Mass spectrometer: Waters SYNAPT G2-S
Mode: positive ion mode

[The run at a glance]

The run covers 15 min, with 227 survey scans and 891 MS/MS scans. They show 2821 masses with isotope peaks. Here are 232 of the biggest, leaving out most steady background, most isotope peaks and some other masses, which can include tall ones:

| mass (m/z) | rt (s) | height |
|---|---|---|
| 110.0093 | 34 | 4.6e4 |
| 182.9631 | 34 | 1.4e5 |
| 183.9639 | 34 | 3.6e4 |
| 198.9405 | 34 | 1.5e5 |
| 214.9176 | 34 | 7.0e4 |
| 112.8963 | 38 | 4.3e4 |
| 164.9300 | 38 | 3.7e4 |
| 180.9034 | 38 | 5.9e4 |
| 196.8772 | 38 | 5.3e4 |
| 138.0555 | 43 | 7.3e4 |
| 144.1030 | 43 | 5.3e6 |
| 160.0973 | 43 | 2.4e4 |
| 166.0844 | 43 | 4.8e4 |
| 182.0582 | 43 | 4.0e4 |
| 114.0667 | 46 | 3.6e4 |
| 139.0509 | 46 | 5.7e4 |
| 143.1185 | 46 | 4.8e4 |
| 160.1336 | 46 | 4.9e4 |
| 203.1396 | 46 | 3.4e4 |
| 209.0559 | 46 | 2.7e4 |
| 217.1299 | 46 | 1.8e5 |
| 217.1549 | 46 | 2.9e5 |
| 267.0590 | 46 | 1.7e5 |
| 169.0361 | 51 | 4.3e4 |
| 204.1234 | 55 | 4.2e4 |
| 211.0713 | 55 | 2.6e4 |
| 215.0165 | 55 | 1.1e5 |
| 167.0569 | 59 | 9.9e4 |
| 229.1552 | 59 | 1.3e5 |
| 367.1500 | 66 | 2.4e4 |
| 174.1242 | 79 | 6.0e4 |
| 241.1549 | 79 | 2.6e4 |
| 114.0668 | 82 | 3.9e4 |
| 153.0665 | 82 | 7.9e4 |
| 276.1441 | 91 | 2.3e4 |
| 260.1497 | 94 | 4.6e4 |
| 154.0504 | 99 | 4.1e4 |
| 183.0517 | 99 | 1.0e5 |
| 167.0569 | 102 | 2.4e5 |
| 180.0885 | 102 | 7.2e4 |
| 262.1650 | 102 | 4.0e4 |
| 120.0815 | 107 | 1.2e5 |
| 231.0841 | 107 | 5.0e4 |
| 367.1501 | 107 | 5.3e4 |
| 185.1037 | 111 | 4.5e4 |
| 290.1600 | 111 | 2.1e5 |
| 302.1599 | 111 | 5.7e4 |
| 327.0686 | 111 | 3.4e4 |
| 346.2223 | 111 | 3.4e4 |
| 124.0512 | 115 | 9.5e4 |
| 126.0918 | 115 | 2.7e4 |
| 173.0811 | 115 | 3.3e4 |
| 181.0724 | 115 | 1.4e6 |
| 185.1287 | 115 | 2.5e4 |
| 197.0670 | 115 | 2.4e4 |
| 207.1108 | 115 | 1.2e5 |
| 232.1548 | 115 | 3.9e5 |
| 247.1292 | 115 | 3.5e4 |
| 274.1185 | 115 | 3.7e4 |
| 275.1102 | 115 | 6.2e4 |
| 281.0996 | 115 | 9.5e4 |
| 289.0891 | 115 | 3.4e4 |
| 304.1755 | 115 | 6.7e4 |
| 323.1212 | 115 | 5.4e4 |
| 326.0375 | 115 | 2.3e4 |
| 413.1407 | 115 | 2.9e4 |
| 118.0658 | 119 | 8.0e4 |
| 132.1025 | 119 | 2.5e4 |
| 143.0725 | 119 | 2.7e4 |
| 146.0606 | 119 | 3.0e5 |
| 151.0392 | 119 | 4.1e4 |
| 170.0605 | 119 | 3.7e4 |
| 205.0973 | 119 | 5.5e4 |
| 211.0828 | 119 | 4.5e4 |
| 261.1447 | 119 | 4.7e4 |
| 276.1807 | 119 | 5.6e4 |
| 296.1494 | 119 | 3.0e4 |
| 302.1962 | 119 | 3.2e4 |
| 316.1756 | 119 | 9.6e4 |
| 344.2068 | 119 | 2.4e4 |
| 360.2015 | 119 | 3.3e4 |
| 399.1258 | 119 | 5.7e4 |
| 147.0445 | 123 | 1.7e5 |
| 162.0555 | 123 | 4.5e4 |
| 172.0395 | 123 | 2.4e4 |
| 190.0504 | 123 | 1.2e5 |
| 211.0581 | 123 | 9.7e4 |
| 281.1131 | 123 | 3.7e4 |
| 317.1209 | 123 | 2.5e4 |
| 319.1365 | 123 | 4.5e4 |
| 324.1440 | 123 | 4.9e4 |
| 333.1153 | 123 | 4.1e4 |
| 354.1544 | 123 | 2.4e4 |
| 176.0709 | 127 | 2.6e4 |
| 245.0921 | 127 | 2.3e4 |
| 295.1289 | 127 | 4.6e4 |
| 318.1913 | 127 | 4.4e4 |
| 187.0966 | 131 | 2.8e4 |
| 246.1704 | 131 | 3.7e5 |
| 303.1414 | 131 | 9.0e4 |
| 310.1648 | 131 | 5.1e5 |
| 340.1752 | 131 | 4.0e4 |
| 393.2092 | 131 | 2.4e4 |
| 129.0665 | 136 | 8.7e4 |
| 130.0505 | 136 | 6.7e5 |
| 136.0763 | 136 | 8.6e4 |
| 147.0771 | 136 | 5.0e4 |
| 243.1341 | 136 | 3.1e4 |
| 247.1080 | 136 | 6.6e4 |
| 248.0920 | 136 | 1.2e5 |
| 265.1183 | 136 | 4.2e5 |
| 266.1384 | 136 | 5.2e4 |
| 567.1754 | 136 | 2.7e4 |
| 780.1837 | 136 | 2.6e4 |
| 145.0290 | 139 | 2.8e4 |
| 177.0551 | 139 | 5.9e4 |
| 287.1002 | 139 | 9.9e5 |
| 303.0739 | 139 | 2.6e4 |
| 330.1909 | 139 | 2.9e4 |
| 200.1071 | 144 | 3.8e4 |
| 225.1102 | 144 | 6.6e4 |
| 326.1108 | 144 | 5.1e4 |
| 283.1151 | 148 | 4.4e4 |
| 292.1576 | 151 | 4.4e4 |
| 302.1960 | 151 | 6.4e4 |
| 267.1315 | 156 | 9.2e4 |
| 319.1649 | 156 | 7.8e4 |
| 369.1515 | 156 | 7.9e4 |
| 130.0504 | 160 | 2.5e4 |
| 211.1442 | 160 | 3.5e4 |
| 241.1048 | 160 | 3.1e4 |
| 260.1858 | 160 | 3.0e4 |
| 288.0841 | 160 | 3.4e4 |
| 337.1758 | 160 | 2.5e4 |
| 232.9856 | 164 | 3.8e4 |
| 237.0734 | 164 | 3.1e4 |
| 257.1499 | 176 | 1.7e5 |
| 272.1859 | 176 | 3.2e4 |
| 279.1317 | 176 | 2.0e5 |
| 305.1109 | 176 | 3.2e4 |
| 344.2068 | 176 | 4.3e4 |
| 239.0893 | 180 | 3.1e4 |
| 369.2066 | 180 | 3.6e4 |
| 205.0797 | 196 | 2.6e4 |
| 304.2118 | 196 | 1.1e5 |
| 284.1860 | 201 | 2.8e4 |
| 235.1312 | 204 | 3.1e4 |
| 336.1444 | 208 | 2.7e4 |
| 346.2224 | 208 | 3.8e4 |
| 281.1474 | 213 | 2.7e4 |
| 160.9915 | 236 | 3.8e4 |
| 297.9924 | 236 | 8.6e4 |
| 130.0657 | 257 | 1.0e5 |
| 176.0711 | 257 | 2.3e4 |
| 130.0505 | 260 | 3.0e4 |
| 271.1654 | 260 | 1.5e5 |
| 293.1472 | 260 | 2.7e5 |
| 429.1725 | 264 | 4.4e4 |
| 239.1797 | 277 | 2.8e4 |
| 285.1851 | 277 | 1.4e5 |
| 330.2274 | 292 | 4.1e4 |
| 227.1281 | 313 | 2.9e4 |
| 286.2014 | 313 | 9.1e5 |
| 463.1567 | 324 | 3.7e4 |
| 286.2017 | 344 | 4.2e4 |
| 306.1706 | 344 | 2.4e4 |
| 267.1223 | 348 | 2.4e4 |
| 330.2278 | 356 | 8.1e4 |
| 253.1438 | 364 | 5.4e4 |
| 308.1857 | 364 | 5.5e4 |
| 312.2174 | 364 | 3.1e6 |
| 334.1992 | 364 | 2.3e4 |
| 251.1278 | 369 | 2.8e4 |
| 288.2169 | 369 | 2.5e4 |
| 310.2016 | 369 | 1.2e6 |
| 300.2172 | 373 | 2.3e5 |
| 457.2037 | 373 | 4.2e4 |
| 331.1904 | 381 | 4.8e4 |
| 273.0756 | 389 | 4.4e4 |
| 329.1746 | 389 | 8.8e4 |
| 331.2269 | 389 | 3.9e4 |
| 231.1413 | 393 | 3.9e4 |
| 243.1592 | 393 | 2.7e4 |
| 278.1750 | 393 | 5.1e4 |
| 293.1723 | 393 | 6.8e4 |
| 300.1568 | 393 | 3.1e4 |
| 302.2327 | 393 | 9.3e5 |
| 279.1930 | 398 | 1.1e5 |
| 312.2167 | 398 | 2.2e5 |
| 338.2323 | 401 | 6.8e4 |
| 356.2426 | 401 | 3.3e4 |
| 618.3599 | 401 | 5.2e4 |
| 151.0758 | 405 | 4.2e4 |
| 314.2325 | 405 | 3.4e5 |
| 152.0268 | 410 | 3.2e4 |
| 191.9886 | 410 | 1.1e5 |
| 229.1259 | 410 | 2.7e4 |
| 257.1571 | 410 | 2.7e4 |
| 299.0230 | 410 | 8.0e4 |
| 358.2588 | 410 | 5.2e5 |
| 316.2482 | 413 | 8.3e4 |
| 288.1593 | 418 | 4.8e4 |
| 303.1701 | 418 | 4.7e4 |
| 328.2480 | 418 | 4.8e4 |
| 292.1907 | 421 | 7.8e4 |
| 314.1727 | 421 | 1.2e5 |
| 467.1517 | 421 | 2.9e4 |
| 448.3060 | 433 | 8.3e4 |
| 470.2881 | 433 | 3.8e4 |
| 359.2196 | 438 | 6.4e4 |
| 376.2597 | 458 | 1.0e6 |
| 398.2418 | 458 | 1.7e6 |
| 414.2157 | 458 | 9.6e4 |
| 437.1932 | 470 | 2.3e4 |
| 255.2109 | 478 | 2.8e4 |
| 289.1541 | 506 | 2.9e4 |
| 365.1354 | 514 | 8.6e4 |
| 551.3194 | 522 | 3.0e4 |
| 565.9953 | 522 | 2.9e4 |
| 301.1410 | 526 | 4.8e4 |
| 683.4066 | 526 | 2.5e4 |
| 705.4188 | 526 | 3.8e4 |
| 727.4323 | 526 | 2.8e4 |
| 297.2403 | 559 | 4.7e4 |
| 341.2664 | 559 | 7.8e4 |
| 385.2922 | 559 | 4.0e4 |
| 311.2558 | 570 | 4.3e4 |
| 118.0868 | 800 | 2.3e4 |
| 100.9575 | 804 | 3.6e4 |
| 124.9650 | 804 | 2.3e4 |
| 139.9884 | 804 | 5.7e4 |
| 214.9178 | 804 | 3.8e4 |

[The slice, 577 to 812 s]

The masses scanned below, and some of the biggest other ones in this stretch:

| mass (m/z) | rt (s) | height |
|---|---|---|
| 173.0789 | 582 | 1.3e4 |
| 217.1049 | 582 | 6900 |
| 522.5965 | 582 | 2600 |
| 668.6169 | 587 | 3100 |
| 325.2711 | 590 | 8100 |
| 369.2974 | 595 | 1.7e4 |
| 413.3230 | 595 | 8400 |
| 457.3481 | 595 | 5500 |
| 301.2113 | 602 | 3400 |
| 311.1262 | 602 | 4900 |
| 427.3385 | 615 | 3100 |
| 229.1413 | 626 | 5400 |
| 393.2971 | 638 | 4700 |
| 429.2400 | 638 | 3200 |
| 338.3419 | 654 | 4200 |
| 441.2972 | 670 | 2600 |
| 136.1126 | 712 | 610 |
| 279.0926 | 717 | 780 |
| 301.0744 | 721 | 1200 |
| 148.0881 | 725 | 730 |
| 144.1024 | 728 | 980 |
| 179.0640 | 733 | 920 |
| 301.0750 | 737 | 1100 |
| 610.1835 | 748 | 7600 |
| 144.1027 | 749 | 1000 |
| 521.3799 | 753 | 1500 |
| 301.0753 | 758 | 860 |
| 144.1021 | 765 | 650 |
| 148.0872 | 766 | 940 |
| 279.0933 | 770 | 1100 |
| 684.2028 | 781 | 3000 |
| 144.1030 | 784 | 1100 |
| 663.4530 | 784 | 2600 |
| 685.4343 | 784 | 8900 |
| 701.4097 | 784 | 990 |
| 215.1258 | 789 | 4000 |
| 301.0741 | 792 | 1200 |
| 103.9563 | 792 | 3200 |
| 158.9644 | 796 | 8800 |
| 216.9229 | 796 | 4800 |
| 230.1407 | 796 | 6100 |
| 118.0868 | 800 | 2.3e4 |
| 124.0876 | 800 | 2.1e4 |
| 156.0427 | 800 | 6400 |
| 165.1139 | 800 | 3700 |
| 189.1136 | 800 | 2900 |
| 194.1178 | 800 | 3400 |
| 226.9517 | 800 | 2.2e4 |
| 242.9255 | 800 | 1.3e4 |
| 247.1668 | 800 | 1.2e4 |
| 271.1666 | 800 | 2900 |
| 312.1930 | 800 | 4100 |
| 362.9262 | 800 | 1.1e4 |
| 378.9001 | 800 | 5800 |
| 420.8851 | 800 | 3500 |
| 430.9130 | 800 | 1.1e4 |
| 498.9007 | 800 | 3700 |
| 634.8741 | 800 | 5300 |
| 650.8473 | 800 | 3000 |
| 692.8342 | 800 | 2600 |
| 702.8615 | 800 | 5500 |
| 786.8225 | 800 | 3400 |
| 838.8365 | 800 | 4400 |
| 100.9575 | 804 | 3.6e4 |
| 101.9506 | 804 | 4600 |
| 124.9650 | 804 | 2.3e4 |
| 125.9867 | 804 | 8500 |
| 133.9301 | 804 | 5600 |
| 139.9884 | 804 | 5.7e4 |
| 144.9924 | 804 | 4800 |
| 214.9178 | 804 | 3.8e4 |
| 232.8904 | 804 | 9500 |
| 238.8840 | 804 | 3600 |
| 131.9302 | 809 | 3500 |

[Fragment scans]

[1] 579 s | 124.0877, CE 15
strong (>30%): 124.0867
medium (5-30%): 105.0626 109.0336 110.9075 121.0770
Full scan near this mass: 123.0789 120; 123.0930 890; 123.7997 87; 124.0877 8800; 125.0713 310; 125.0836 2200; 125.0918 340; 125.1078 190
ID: Best ion formula, uncertain: C6H10N3+. A better scan would help confirm this.

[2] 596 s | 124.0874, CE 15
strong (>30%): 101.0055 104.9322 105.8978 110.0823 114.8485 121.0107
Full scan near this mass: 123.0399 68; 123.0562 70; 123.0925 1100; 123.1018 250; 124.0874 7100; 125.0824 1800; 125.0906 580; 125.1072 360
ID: The ion is C6H10N3+. A better scan would help confirm this. Some main peaks are unassigned, so the spectrum may be mixed.

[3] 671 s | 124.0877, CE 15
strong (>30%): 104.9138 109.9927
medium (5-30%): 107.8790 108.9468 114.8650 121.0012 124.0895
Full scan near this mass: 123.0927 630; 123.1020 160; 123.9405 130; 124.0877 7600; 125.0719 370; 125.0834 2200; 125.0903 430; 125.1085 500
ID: The ion is C6H10N3+. A better scan would help confirm this. Some main peaks are unassigned, so the spectrum may be mixed.

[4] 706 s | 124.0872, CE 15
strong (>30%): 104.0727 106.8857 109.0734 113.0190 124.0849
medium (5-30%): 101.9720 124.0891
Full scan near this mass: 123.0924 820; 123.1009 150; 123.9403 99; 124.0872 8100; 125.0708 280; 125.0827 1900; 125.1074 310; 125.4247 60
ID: The ion is C6H10N3+. A better scan would help confirm this. Some main peaks are unassigned, so the spectrum may be mixed.

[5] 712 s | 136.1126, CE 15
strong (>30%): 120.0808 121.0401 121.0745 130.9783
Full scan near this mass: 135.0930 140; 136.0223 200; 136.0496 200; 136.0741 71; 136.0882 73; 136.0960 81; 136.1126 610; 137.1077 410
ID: The ion is C9H14N+. A better scan would help confirm this. The spectrum may be mixed.

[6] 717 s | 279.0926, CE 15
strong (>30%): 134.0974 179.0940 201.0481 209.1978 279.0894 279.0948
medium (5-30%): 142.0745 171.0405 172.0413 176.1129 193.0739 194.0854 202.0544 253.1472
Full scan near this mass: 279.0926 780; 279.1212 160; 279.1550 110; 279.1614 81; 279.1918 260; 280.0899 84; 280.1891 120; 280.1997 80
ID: [M+H]+ of C18H15OP; best candidate, uncertain: Triphenylphosphine oxide, O=P(c1ccccc1)(c1ccccc1)c1ccccc1. Some main peaks are unassigned, so the spectrum may be mixed. The spectrum may be mixed.

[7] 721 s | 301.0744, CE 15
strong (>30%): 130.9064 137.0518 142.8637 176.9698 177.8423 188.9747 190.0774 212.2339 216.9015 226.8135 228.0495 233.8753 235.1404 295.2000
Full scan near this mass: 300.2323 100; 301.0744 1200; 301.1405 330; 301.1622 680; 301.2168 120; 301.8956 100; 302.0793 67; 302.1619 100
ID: The ion is C18H15NaOP+. Another ion of the same compound would help confirm this. Some main peaks are unassigned, so the spectrum may be mixed. The spectrum may be mixed.

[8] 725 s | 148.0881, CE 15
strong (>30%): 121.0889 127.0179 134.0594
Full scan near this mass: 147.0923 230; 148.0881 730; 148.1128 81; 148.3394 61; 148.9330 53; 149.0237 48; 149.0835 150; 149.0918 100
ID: The ion is C8H10N3+. A better scan would help confirm this. Some main peaks are unassigned, so the spectrum may be mixed.

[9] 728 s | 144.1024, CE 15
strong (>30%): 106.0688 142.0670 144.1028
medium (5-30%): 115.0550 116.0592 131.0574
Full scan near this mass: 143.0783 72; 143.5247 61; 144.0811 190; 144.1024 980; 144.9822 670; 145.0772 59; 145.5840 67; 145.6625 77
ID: Best ion formula, uncertain: C7H14NO2+. A better scan would help confirm this. Some main peaks are unassigned, so the spectrum may be mixed.

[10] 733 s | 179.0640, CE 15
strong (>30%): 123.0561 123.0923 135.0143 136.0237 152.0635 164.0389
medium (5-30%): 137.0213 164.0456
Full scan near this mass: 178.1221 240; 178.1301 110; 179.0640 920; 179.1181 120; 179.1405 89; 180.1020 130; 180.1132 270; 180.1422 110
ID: The ion is C9H11N2S+. A better scan would help confirm this. Some main peaks are unassigned, so the spectrum may be mixed. The spectrum may be mixed.

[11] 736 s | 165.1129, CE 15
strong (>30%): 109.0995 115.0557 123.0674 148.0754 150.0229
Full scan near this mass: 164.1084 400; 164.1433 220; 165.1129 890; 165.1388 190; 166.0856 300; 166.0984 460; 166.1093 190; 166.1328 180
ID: Best ion formula, uncertain: C8H13N4+. A better scan would help confirm this. Some main peaks are unassigned, so the spectrum may be mixed. The spectrum may be mixed.

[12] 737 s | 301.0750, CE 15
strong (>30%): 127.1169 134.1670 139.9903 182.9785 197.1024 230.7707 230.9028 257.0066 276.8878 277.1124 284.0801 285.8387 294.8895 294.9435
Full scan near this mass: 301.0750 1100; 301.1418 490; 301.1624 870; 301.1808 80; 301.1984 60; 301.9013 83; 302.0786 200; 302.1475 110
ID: The ion is C18H15NaOP+. Another ion of the same compound would help confirm this. Some main peaks are unassigned, so the spectrum may be mixed. The spectrum may be mixed.

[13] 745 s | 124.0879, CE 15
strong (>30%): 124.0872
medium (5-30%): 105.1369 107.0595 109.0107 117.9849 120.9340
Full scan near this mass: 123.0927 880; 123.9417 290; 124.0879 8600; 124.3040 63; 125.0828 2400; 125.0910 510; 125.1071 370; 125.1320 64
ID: Best ion formula, uncertain: C6H10N3+. A better scan would help confirm this.

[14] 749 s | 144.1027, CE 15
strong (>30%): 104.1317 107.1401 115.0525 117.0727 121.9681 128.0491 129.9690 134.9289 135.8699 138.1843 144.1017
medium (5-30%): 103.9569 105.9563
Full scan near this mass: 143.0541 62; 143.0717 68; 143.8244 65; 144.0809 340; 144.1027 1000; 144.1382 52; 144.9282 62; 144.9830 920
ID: Best ion formula, uncertain: C7H14NO2+. A better scan would help confirm this. Some main peaks are unassigned, so the spectrum may be mixed. The spectrum may be mixed.

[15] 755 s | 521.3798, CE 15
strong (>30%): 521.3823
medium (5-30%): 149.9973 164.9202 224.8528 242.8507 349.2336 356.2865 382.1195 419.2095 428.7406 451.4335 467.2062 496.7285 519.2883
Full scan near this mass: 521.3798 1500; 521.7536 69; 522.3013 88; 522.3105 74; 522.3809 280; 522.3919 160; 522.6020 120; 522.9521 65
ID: Best ion formula, uncertain: C29H54NaO6+. A better scan would help confirm this. Some main peaks are unassigned, so the spectrum may be mixed.

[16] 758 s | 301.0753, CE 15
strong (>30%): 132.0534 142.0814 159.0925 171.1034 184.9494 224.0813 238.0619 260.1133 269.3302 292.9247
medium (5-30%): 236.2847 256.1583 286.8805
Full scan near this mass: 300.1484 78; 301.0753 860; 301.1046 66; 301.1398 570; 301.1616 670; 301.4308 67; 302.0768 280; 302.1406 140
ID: Best ion formula, uncertain: C18H15NaOP+. Another ion of the same compound would help confirm this. Some main peaks are unassigned, so the spectrum may be mixed. The spectrum may be mixed.

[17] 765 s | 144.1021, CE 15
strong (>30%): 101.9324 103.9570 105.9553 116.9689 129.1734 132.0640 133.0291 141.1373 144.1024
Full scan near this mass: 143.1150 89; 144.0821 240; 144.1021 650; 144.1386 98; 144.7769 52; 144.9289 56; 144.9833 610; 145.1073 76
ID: Best ion formula, uncertain: C7H14NO2+. Some main peaks are unassigned, so the spectrum may be mixed. The spectrum may be mixed.

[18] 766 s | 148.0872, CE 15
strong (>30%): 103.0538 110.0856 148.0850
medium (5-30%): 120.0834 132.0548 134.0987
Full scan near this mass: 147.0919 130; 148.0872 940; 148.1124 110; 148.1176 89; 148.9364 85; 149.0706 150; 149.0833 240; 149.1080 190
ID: Best ion formula, uncertain: C8H10N3+. The spectrum may be mixed.

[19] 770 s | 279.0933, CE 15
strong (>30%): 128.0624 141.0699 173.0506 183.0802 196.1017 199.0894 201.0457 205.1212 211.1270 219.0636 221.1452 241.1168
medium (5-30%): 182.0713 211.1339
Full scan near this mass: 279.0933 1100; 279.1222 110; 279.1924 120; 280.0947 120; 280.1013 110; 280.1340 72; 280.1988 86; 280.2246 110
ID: [M+H]+ of C18H15OP; best candidate, uncertain: Triphenylphosphine oxide, O=P(c1ccccc1)(c1ccccc1)c1ccccc1. Some main peaks are unassigned, so the spectrum may be mixed.

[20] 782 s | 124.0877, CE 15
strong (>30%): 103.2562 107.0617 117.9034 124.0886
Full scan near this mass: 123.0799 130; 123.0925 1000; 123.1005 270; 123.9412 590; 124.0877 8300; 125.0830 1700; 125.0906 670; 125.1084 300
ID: The ion is C6H10N3+. A better scan would help confirm this.

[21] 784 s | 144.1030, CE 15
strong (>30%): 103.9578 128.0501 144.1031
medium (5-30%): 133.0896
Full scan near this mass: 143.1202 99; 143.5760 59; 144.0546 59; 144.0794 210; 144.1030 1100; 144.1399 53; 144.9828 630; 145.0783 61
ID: Best ion formula, uncertain: C7H14NO2+. A better scan would help confirm this.

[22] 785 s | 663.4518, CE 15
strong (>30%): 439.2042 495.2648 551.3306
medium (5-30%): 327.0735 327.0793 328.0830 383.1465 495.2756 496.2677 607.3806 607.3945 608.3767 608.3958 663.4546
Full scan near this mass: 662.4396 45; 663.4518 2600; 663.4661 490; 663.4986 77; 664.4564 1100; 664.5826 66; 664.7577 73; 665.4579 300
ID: The ion is C42H64O4P+. Confidence 0.98.
Peak assignments:
  m/z 663.4546 C42H64O4P+ precursor
  m/z 607.3945 C38H56O4P+ (C4H8 lost)
  m/z 551.3306 C34H48O4P+
  m/z 495.2648 C30H40O4P+
  m/z 439.2042 C26H32O4P+
Chance of each structure for C42H63O4P [M+H]+:
  Tris(2,4-di-tert-butylphenyl)phosphate, CC(C)(C)c1ccc(OP(=O)(Oc2ccc(C(C)(C)C)cc2C(C)(C)C)Oc2ccc(C(C)(C)C)cc2C(C)(C)C)c(C(C)(C)C)c1: 0.21
  tris(2,6-ditert-butylphenyl) phosphate, CC(C)(C)c1cccc(C(C)(C)C)c1OP(=O)(Oc1c(C(C)(C)C)cccc1C(C)(C)C)Oc1c(C(C)(C)C)cccc1C(C)(C)C: 0.05
  other: 0.74

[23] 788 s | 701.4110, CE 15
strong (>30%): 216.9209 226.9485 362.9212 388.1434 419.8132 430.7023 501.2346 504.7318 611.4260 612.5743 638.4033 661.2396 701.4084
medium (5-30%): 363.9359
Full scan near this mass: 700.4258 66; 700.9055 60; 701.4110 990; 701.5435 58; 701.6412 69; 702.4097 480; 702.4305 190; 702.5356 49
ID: Comes out with scan 22, and the two masses fit one molecule, C42H63O4P, as [M+H]+ there and [M+K]+ here. So this ion is probably C42H63KO4P+.

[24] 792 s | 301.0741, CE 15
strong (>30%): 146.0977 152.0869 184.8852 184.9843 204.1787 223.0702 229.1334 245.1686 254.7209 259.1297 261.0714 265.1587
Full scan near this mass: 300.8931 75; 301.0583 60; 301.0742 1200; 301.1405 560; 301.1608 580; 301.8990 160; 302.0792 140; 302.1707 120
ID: The ion is C18H15NaOP+. Another ion of the same compound would help confirm this. Some main peaks are unassigned, so the spectrum may be mixed. The spectrum may be mixed.

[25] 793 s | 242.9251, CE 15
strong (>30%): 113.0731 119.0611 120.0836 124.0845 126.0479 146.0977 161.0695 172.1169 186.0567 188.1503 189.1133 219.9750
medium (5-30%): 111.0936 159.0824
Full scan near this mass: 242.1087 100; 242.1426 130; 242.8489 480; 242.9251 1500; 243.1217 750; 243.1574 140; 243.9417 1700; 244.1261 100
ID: Not annotated. The spectrum may be mixed.

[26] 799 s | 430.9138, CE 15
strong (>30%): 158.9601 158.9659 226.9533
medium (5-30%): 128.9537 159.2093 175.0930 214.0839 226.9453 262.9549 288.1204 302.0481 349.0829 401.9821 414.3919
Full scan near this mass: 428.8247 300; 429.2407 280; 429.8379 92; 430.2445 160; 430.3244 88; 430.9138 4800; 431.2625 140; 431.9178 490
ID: Reads as salt cluster ion. A better scan would help confirm this. Confidence 0.89.

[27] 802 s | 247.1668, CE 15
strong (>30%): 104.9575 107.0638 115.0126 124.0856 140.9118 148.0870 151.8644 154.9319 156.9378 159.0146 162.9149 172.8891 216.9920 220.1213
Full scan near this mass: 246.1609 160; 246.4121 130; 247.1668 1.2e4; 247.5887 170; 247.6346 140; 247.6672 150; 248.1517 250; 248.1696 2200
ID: Best ion formula, uncertain: C12H19N6+. A better scan would help confirm this. Some main peaks are unassigned, so the spectrum may be mixed.

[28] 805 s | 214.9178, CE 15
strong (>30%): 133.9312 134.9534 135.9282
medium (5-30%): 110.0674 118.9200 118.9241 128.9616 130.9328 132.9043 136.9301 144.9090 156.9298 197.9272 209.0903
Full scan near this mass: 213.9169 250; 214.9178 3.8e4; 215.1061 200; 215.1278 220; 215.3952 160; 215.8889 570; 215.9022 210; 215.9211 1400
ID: Reads as inorganic or metal-containing ion. A better scan would help confirm this. Confidence 0.78.

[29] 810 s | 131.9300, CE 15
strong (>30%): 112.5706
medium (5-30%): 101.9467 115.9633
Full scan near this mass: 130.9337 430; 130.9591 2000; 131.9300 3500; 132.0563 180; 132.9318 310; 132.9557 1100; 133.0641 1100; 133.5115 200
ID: Reads as inorganic or metal-containing ion. A better scan would help confirm this. Confidence 0.78.

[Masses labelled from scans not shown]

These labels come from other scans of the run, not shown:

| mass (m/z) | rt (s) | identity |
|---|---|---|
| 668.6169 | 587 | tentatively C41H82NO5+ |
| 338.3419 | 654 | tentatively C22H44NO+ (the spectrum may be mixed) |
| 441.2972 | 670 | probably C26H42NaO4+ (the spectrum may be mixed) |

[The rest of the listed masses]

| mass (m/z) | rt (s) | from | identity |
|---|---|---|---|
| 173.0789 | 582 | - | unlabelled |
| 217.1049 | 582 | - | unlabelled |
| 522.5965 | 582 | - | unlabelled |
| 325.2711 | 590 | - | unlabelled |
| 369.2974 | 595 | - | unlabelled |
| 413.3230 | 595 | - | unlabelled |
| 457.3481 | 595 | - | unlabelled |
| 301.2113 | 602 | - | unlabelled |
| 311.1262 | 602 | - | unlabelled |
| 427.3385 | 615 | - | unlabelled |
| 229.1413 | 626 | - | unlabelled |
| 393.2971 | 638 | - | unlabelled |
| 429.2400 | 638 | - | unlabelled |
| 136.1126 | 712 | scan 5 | probably C9H14N+ (the spectrum may be mixed) |
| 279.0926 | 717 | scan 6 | tentatively Triphenylphosphine oxide, C18H15OP [M+H]+ (the spectrum may be mixed), usually a lab contaminant |
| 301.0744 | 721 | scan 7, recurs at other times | probably C18H15NaOP+ (the spectrum may be mixed) (perhaps background, or a peak's tail) |
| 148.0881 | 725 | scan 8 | probably C8H10N3+ (the spectrum may be mixed) |
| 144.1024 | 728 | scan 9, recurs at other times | tentatively C7H14NO2+ (the spectrum may be mixed) (perhaps background, or a peak's tail) |
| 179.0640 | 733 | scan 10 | probably C9H11N2S+ (the spectrum may be mixed) |
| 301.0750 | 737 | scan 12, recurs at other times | probably C18H15NaOP+ (the spectrum may be mixed) (perhaps background, or a peak's tail) |
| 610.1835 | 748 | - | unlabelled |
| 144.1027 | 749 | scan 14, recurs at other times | tentatively C7H14NO2+ (the spectrum may be mixed) (perhaps background, or a peak's tail) |
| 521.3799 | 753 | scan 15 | tentatively C29H54NaO6+ (the spectrum may be mixed) |
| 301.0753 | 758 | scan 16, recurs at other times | tentatively C18H15NaOP+ (the spectrum may be mixed) (perhaps background, or a peak's tail) |
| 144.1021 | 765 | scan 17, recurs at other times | tentatively C7H14NO2+ (the spectrum may be mixed) (perhaps background, or a peak's tail) |
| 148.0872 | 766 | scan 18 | tentatively C8H10N3+ (the spectrum may be mixed) |
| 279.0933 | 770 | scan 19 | tentatively Triphenylphosphine oxide, C18H15OP [M+H]+ (the spectrum may be mixed), usually a lab contaminant |
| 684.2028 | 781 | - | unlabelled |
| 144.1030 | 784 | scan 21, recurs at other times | tentatively C7H14NO2+ (perhaps background, or a peak's tail) |
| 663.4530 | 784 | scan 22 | C42H64O4P+, which with 685.4343 and 701.4097 fits [M+H]+ of C42H63O4P |
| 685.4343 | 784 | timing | probably [M+Na]+ of the molecule that gives 663.4530 (C42H63O4P) |
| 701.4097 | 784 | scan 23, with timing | probably [M+K]+ of the molecule that gives 663.4530 (C42H63O4P) |
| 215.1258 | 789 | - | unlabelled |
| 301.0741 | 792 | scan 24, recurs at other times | probably C18H15NaOP+ (the spectrum may be mixed) (perhaps background, or a peak's tail) |
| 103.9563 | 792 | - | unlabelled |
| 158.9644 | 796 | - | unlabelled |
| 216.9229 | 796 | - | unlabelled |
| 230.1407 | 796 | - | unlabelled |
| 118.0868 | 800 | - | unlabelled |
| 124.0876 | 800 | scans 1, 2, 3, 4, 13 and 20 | tentatively C6H10N3+ |
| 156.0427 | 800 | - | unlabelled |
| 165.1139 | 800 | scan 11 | tentatively C8H13N4+ (the spectrum may be mixed) |
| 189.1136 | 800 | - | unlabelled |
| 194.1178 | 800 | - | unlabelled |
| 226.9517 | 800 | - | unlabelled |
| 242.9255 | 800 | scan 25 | unlabelled |
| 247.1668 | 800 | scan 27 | tentatively C12H19N6+ (the spectrum may be mixed) |
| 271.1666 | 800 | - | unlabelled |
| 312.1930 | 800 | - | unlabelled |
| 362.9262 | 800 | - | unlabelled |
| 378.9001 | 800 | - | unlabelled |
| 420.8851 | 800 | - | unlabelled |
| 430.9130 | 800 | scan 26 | probably a salt cluster ion |
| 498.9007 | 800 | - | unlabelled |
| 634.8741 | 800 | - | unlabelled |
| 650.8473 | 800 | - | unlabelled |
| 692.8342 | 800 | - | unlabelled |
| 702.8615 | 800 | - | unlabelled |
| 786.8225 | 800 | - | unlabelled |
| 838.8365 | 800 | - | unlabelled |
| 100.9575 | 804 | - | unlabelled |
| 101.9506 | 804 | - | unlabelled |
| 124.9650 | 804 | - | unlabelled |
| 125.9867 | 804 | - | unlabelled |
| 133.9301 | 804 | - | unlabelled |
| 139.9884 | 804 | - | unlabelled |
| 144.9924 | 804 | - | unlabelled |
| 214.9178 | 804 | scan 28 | probably an inorganic or metal-containing ion |
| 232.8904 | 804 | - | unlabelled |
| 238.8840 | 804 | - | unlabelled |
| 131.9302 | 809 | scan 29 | probably an inorganic or metal-containing ion |

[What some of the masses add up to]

- At 784 s, 3 masses probably come from one molecule, C42H63O4P: 663.4530 [M+H]+, 685.4343 [M+Na]+ and 701.4097 [M+K]+.